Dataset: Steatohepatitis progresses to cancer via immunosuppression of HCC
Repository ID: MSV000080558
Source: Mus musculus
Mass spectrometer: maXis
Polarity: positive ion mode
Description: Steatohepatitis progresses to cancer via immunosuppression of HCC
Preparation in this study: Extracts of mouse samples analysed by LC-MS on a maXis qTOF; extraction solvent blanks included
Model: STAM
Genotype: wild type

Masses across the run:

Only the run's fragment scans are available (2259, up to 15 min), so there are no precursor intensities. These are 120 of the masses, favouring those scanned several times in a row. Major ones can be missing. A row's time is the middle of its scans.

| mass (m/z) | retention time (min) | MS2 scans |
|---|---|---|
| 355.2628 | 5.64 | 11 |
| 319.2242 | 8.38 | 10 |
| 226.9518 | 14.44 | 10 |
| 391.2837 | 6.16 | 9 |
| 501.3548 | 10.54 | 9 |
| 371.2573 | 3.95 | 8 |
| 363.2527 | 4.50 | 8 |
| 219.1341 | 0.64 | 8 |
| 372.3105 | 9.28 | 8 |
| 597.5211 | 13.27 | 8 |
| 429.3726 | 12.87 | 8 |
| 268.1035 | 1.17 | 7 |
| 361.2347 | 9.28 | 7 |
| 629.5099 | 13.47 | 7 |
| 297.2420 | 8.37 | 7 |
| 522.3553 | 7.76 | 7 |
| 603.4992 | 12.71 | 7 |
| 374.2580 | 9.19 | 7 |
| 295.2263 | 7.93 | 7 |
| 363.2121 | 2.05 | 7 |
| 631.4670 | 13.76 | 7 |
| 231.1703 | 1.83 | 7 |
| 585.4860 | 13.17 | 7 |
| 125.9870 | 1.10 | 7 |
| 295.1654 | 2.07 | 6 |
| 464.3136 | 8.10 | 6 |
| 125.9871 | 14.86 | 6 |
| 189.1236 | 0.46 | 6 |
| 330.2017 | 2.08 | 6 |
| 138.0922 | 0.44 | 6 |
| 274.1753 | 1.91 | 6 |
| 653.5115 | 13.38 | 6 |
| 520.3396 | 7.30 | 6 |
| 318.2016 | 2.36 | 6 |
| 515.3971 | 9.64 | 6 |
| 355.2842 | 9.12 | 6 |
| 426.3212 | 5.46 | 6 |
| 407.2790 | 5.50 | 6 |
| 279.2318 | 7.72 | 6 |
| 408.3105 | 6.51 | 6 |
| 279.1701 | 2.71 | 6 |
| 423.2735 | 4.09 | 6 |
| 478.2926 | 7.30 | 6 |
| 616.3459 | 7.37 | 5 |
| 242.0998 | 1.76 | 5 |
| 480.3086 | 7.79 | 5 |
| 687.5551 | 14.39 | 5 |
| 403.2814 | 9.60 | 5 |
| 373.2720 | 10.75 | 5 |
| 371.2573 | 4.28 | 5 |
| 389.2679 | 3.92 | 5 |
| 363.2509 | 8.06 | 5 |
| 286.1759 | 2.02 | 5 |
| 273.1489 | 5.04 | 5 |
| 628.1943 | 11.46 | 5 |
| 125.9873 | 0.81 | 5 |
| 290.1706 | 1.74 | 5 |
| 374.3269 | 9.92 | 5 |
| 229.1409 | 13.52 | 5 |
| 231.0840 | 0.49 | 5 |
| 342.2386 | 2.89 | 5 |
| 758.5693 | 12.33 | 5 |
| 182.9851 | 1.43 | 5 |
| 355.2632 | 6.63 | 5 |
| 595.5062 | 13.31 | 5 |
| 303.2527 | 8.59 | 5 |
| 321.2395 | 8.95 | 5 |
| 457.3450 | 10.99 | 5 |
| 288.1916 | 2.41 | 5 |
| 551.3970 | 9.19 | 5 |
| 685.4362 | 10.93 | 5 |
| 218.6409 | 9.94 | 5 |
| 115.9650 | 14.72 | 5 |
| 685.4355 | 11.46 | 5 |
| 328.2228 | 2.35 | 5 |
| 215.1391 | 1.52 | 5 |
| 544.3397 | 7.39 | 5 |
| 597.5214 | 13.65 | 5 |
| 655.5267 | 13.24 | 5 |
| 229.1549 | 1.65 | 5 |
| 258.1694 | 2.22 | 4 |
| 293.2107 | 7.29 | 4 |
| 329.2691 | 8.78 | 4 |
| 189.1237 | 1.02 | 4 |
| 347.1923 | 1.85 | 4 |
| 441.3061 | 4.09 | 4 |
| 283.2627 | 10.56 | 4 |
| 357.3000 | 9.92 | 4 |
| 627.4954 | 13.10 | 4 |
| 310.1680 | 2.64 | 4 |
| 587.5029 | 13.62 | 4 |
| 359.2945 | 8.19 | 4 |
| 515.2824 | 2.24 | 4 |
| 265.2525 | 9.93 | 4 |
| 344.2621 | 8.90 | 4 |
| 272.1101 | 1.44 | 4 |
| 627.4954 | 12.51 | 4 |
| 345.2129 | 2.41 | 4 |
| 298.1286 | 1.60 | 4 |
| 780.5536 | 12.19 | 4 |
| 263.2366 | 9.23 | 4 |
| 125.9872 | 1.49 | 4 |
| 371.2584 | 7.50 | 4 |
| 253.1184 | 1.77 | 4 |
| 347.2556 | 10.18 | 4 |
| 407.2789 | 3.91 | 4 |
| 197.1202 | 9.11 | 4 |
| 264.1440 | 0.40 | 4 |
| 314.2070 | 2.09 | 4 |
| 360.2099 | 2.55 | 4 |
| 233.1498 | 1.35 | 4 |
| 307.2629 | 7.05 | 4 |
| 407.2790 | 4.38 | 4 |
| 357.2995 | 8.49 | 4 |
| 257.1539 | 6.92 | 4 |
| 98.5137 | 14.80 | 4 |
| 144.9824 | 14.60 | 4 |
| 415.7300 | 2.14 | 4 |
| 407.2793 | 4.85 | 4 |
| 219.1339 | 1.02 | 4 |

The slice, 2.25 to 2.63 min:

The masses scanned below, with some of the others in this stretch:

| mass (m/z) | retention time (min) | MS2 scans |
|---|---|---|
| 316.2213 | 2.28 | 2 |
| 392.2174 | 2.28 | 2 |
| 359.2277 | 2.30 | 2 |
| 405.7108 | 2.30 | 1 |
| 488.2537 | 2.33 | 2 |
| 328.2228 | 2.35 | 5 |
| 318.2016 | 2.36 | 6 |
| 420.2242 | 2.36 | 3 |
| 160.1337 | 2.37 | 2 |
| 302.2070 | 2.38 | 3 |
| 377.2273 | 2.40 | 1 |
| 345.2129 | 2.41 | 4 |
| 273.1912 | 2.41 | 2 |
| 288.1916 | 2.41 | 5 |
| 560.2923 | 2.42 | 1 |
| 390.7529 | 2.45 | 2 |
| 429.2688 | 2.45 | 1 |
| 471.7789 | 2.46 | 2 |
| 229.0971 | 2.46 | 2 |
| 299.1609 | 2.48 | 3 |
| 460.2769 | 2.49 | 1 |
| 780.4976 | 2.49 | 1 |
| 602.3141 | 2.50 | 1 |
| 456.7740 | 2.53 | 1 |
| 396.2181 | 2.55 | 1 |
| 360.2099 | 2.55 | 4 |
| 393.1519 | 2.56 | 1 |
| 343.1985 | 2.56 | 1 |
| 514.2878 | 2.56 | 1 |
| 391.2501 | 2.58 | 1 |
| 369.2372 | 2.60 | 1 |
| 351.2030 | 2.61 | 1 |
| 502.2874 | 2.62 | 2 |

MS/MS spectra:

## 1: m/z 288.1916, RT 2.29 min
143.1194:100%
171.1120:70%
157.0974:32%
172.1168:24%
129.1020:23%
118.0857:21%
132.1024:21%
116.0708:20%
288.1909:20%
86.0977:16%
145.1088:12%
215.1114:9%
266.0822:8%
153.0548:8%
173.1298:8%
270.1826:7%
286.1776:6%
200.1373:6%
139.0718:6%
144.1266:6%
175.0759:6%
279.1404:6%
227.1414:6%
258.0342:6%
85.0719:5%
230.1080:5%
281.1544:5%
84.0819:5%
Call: Likely formula C13H25N3O4 ([M+H]+, ion C13H26N3O4+). This scan alone may not settle the call. (p = 0.75).
Peak assignments:
m/z 84.0819 C5H10N+
m/z 86.0977 C5H12N+
m/z 116.0708 C5H10NO2+
m/z 129.1020 C6H13N2O+
m/z 132.1024 C6H14NO2+
m/z 139.0718 C3H11N2O4+
m/z 143.1194 C7H15N2O+
m/z 153.0548 C8H9O3+
m/z 157.0974 C7H13N2O2+
m/z 173.1298 C8H17N2O2+
m/z 270.1826 C13H24N3O3+ (H2O lost)
m/z 288.1909 C13H26N3O4+ (precursor)
Ranked candidates for C13H25N3O4 [M+H]+:
Ile-Gly-Val, CCC(C)C(N)C(=O)NCC(=O)NC(C(=O)O)C(C)C 0.10
Gly-Ile-Val, CCC(C)C(NC(=O)CN)C(=O)NC(C(=O)O)C(C)C 0.06
Gly-Leu-Val, CC(C)CC(NC(=O)CN)C(=O)NC(C(=O)O)C(C)C 0.04
Leu-Gly-Val, CC(C)CC(N)C(=O)NCC(=O)NC(C(=O)O)C(C)C 0.04
none of these 0.76

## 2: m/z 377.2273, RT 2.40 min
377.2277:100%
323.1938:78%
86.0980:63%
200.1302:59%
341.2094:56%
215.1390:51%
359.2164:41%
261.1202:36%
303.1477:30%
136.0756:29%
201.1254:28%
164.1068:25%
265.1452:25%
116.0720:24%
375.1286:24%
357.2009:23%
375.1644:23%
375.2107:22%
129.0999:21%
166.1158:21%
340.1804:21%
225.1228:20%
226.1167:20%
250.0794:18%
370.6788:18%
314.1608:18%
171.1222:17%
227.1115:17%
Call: Tentative composition C17H33N2O7+. This scan alone may not settle the call.

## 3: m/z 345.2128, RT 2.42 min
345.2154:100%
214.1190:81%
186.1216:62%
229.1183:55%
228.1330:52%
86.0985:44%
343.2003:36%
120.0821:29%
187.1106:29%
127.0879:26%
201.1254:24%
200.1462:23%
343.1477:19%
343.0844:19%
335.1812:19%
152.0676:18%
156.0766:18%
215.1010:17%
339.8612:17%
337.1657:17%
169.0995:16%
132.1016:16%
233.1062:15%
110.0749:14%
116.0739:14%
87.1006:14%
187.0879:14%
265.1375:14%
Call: Tentative composition C15H29N4O5+. This scan alone may not settle the call.

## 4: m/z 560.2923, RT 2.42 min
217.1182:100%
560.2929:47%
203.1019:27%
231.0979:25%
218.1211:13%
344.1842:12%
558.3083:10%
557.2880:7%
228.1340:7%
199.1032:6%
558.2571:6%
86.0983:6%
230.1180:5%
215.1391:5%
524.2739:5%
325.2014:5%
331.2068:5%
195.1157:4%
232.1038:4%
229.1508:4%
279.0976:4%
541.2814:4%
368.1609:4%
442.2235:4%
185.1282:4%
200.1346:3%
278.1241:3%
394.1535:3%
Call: Tentative composition C24H42N5O10+. (p = 0.59).
Peak assignments:
m/z 215.1391 C10H19N2O3+
m/z 230.1180 C14H16NO2+
m/z 231.0979 C9H15N2O5+
m/z 325.2014 C18H29O5+
m/z 524.2739 C24H38N5O8+ (2 H2O lost)
m/z 560.2929 C24H42N5O10+ (precursor)

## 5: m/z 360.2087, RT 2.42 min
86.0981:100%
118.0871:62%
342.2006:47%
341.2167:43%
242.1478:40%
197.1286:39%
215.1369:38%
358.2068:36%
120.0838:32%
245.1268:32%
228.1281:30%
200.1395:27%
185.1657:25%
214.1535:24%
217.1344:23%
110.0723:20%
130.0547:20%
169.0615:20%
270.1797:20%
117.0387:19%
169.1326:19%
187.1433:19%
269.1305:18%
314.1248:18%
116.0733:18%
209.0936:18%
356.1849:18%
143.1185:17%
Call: Mass differences fit H2O to 342.2006. Fragments with one fitting formula: 169.0615 C7H9N2O3+, 143.1185 C7H15N2O+, 118.0871 C5H12NO2+.

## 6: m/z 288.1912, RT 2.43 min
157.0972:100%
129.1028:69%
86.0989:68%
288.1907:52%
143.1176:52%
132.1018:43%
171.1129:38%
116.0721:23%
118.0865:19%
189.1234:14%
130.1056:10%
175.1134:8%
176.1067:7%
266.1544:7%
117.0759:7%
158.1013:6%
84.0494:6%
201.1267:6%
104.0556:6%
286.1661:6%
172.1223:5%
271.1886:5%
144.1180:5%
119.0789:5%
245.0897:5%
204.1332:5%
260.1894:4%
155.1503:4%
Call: Fragments with one fitting formula: 129.1028 C6H13N2O+, 118.0865 C5H12NO2+.

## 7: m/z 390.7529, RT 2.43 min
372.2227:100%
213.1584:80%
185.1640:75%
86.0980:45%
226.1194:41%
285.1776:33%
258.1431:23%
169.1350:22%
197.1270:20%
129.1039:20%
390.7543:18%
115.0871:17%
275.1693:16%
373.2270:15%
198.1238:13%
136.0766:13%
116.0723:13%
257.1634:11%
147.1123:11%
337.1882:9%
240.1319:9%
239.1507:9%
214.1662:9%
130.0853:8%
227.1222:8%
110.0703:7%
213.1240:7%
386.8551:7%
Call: Fragments with one fitting formula: 136.0766 C8H10NO+, 115.0871 C5H11N2O+.

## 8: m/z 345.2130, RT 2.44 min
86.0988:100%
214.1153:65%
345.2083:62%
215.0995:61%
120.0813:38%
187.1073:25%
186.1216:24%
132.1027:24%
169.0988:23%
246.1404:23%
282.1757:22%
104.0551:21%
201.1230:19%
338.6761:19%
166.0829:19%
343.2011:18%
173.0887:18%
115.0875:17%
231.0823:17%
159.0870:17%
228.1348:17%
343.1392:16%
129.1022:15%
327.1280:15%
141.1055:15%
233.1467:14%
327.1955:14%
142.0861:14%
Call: Fragments with one fitting formula: 132.1027 C6H14NO2+, 120.0813 C8H10N+, 115.0875 C5H11N2O+. Possible markers: 120.0813 (phenylalanine immonium).

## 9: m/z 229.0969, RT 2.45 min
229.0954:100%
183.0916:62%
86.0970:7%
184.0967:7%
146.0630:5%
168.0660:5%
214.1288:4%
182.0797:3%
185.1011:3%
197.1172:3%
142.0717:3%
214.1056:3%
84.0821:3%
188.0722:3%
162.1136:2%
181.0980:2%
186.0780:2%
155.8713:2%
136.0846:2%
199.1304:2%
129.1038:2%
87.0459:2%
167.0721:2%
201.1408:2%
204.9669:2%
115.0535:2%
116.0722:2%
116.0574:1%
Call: Mass differences fit CH2O2 to 183.0916. Ranked ion formulas (unconfirmed): C13H13N2O2+ 0.73. Under C13H13N2O2+: peaks explained: 188.0722 C11H10NO2+, 183.0916 C12H11N2+.

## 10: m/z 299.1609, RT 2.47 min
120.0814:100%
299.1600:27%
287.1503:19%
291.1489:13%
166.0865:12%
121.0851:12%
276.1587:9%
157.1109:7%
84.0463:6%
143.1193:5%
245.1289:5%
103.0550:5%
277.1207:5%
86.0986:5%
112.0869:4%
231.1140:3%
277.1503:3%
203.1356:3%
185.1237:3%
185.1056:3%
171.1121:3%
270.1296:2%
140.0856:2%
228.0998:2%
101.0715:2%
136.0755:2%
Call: Fragments with one fitting formula: 120.0814 C8H10N+, 103.0550 C8H7+. Possible markers: 120.0814 (phenylalanine immonium).

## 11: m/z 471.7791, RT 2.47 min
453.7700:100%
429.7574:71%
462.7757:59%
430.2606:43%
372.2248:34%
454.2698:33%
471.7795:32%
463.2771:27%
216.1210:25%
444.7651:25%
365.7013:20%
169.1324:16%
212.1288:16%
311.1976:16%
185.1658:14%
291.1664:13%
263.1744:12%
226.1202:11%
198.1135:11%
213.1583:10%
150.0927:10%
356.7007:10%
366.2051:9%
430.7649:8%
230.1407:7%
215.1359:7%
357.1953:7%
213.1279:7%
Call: Mass differences fit H2O to 453.7700.

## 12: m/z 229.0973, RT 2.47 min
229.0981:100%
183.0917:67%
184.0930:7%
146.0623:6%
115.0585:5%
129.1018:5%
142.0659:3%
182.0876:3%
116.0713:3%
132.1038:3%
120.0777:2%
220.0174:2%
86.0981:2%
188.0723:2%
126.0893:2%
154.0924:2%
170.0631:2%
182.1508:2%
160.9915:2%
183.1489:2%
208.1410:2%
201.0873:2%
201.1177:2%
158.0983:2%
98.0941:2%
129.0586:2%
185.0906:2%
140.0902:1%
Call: Tentatively CC1=NC(C(=O)O)Cc2c1[nH]c1ccccc21 (C13H12N2O2, [M+H]+). This scan alone may not settle the call. (p = 0.56).
Peak assignments:
m/z 142.0659 C10H8N+ (C3H5NO2 lost)
m/z 183.0917 C12H11N2+ (CH2O2 lost)
m/z 229.0981 C13H13N2O2+ (precursor)
Ranked candidates for C13H12N2O2 [M+H]+:
CC1=NC(C(=O)O)Cc2c1[nH]c1ccccc21 0.56
none of these 0.44

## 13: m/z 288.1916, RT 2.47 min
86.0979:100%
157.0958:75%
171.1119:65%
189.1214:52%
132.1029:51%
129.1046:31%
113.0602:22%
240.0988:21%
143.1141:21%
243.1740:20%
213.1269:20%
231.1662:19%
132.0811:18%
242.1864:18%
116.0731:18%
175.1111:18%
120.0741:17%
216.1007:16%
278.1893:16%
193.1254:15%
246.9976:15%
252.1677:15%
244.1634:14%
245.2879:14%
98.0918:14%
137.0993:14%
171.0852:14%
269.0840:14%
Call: Ion formula C13H26N3O4+; adduct and structure open. This scan alone may not settle the call. Much of the strong signal is not assigned to this ion.

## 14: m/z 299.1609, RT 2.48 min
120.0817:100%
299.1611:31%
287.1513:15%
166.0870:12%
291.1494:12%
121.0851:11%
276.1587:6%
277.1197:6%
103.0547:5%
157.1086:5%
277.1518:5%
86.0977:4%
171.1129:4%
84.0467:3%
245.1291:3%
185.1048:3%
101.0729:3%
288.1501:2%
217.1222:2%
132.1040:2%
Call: Fragments with one fitting formula: 120.0817 C8H10N+, 103.0547 C8H7+. Possible markers: 120.0817 (phenylalanine immonium).

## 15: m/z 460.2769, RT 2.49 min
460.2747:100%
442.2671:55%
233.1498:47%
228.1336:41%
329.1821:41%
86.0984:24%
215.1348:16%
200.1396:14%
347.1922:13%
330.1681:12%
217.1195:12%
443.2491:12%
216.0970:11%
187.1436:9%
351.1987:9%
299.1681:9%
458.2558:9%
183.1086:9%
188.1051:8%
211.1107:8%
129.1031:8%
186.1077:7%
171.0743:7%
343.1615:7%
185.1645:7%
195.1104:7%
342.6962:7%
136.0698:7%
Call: Mass differences fit H2O to 442.2671. Fragments with one fitting formula: 129.1031 C6H13N2O+.

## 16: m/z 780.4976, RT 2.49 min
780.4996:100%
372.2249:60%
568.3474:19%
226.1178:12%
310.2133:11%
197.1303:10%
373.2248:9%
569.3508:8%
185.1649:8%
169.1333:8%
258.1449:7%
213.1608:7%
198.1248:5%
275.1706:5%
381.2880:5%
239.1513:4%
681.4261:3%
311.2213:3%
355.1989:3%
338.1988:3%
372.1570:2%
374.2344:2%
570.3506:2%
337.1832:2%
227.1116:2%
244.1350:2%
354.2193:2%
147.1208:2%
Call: Likely formula C37H65N9O9 ([M+H]+, ion C37H66N9O9+). (p = 0.82). Likely class: Carboxylic acids and derivatives.
Peak assignments:
m/z 185.1649 C10H21N2O+
m/z 198.1248 C9H16N3O2+
m/z 213.1608 C11H21N2O2+
m/z 239.1513 C11H19N4O2+
m/z 258.1449 C11H20N3O4+
m/z 310.2133 C16H28N3O3+
m/z 381.2880 C20H37N4O3+
m/z 568.3474 C26H46N7O7+
m/z 780.4996 C37H66N9O9+ (precursor)
Ranked candidates for C37H65N9O9 [M+H]+:
CC(C)CC(NC(=O)C(N)C(C)C)C(=O)N1CCCC1C(=O)NC(C(=O)N1CCCC1C(=O)NC(CCC(N)=O)C(=O)NC(CCCCN)C(=O)O)C(C)C 0.21
none of these 0.79

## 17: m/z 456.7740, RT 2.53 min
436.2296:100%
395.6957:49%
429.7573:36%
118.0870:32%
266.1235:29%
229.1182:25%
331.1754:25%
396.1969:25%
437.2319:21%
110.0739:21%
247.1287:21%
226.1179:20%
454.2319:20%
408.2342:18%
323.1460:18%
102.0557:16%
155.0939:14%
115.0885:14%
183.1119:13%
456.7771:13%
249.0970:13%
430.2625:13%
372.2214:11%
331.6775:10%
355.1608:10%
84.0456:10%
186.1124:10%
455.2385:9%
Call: Fragments with one fitting formula: 118.0870 C5H12NO2+, 102.0557 C4H8NO2+.

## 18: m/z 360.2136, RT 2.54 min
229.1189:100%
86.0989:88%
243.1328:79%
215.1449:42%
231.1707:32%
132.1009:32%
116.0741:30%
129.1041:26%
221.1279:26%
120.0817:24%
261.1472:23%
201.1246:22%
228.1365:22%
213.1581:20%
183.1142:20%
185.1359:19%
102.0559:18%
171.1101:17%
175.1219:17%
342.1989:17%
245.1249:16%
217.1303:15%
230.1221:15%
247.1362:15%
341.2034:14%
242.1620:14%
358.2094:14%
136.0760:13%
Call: Fragments with one fitting formula: 136.0760 C8H10NO+, 120.0817 C8H10N+, 102.0559 C4H8NO2+. Possible markers: 120.0817 (phenylalanine immonium).

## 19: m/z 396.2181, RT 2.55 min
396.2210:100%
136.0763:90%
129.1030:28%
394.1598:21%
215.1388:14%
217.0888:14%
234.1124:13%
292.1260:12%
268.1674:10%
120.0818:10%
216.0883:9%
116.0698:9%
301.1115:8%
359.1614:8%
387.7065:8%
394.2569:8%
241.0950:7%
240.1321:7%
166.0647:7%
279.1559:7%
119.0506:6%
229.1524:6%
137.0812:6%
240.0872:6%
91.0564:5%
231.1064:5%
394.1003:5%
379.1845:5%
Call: Fragments with one fitting formula: 136.0763 C8H10NO+, 129.1030 C6H13N2O+, 120.0818 C8H10N+. Possible markers: 136.0763 (tyrosine immonium).

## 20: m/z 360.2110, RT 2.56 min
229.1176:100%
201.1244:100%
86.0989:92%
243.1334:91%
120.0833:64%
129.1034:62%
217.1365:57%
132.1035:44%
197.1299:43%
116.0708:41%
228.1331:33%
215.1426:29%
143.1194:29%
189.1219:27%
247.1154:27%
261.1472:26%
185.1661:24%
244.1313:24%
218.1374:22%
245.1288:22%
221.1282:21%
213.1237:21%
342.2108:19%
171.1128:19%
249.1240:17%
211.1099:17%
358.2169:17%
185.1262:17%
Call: Fragments with one fitting formula: 129.1034 C6H13N2O+, 116.0708 C5H10NO2+.

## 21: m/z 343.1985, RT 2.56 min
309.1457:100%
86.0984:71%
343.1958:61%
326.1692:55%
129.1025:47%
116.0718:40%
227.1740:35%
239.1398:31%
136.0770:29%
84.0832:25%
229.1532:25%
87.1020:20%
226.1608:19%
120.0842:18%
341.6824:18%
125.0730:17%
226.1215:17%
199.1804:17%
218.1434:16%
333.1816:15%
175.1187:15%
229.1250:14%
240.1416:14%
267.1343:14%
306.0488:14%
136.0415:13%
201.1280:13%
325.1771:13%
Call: Fragments with one fitting formula: 129.1025 C6H13N2O+, 116.0718 C5H10NO2+.

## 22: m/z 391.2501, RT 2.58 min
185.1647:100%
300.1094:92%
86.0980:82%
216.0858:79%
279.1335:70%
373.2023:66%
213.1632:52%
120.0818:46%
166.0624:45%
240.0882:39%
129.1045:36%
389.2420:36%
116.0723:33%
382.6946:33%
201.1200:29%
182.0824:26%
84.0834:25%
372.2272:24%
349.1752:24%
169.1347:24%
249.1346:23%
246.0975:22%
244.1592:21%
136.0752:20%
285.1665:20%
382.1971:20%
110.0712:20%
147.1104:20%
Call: Fragments with one fitting formula: 169.1347 C9H17N2O+, 120.0818 C8H10N+, 110.0712 C5H8N3+. Possible markers: 120.0818 (phenylalanine immonium), 110.0712 (histidine immonium).

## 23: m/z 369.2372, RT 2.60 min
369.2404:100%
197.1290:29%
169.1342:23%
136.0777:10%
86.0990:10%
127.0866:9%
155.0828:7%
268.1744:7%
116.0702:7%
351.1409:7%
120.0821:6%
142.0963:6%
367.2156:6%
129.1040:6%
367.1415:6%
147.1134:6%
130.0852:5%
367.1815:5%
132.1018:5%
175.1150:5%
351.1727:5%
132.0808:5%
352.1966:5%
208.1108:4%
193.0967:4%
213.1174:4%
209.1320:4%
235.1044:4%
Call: Fragments with one fitting formula: 169.1342 C9H17N2O+, 147.1134 C6H15N2O2+, 132.0808 C9H10N+.

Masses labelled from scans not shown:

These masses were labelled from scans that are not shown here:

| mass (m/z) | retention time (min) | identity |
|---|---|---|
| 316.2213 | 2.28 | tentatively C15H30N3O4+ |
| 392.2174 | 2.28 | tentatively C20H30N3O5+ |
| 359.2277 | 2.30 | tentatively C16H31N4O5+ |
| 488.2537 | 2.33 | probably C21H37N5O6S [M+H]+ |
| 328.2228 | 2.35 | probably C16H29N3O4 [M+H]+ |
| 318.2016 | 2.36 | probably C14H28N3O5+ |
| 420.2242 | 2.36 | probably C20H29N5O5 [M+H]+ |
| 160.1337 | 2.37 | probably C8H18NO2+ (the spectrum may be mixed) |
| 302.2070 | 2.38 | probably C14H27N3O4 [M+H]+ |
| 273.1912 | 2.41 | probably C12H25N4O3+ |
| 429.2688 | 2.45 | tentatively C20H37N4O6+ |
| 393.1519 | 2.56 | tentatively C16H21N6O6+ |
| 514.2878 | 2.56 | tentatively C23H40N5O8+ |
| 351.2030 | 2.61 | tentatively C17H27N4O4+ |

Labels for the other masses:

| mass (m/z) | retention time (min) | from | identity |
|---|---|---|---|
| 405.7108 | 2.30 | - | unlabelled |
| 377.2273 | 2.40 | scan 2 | tentatively C17H33N2O7+ |
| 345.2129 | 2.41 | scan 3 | tentatively C15H29N4O5+ |
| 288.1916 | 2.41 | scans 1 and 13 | probably C13H25N3O4 [M+H]+ |
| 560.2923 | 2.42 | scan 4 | tentatively C24H42N5O10+ |
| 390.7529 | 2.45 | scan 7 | unlabelled |
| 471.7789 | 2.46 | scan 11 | unlabelled |
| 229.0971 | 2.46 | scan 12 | tentatively CC1=NC(C(=O)O)Cc2c1[nH]c1ccccc21, C13H12N2O2 [M+H]+ |
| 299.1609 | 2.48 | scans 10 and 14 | unlabelled |
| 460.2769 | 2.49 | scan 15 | unlabelled |
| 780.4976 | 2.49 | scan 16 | probably C37H65N9O9 [M+H]+ |
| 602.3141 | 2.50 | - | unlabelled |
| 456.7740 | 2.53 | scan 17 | unlabelled |
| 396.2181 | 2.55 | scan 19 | unlabelled |
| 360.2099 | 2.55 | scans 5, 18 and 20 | unlabelled |
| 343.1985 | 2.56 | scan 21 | unlabelled |
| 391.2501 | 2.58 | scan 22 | unlabelled |
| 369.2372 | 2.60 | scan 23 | unlabelled |
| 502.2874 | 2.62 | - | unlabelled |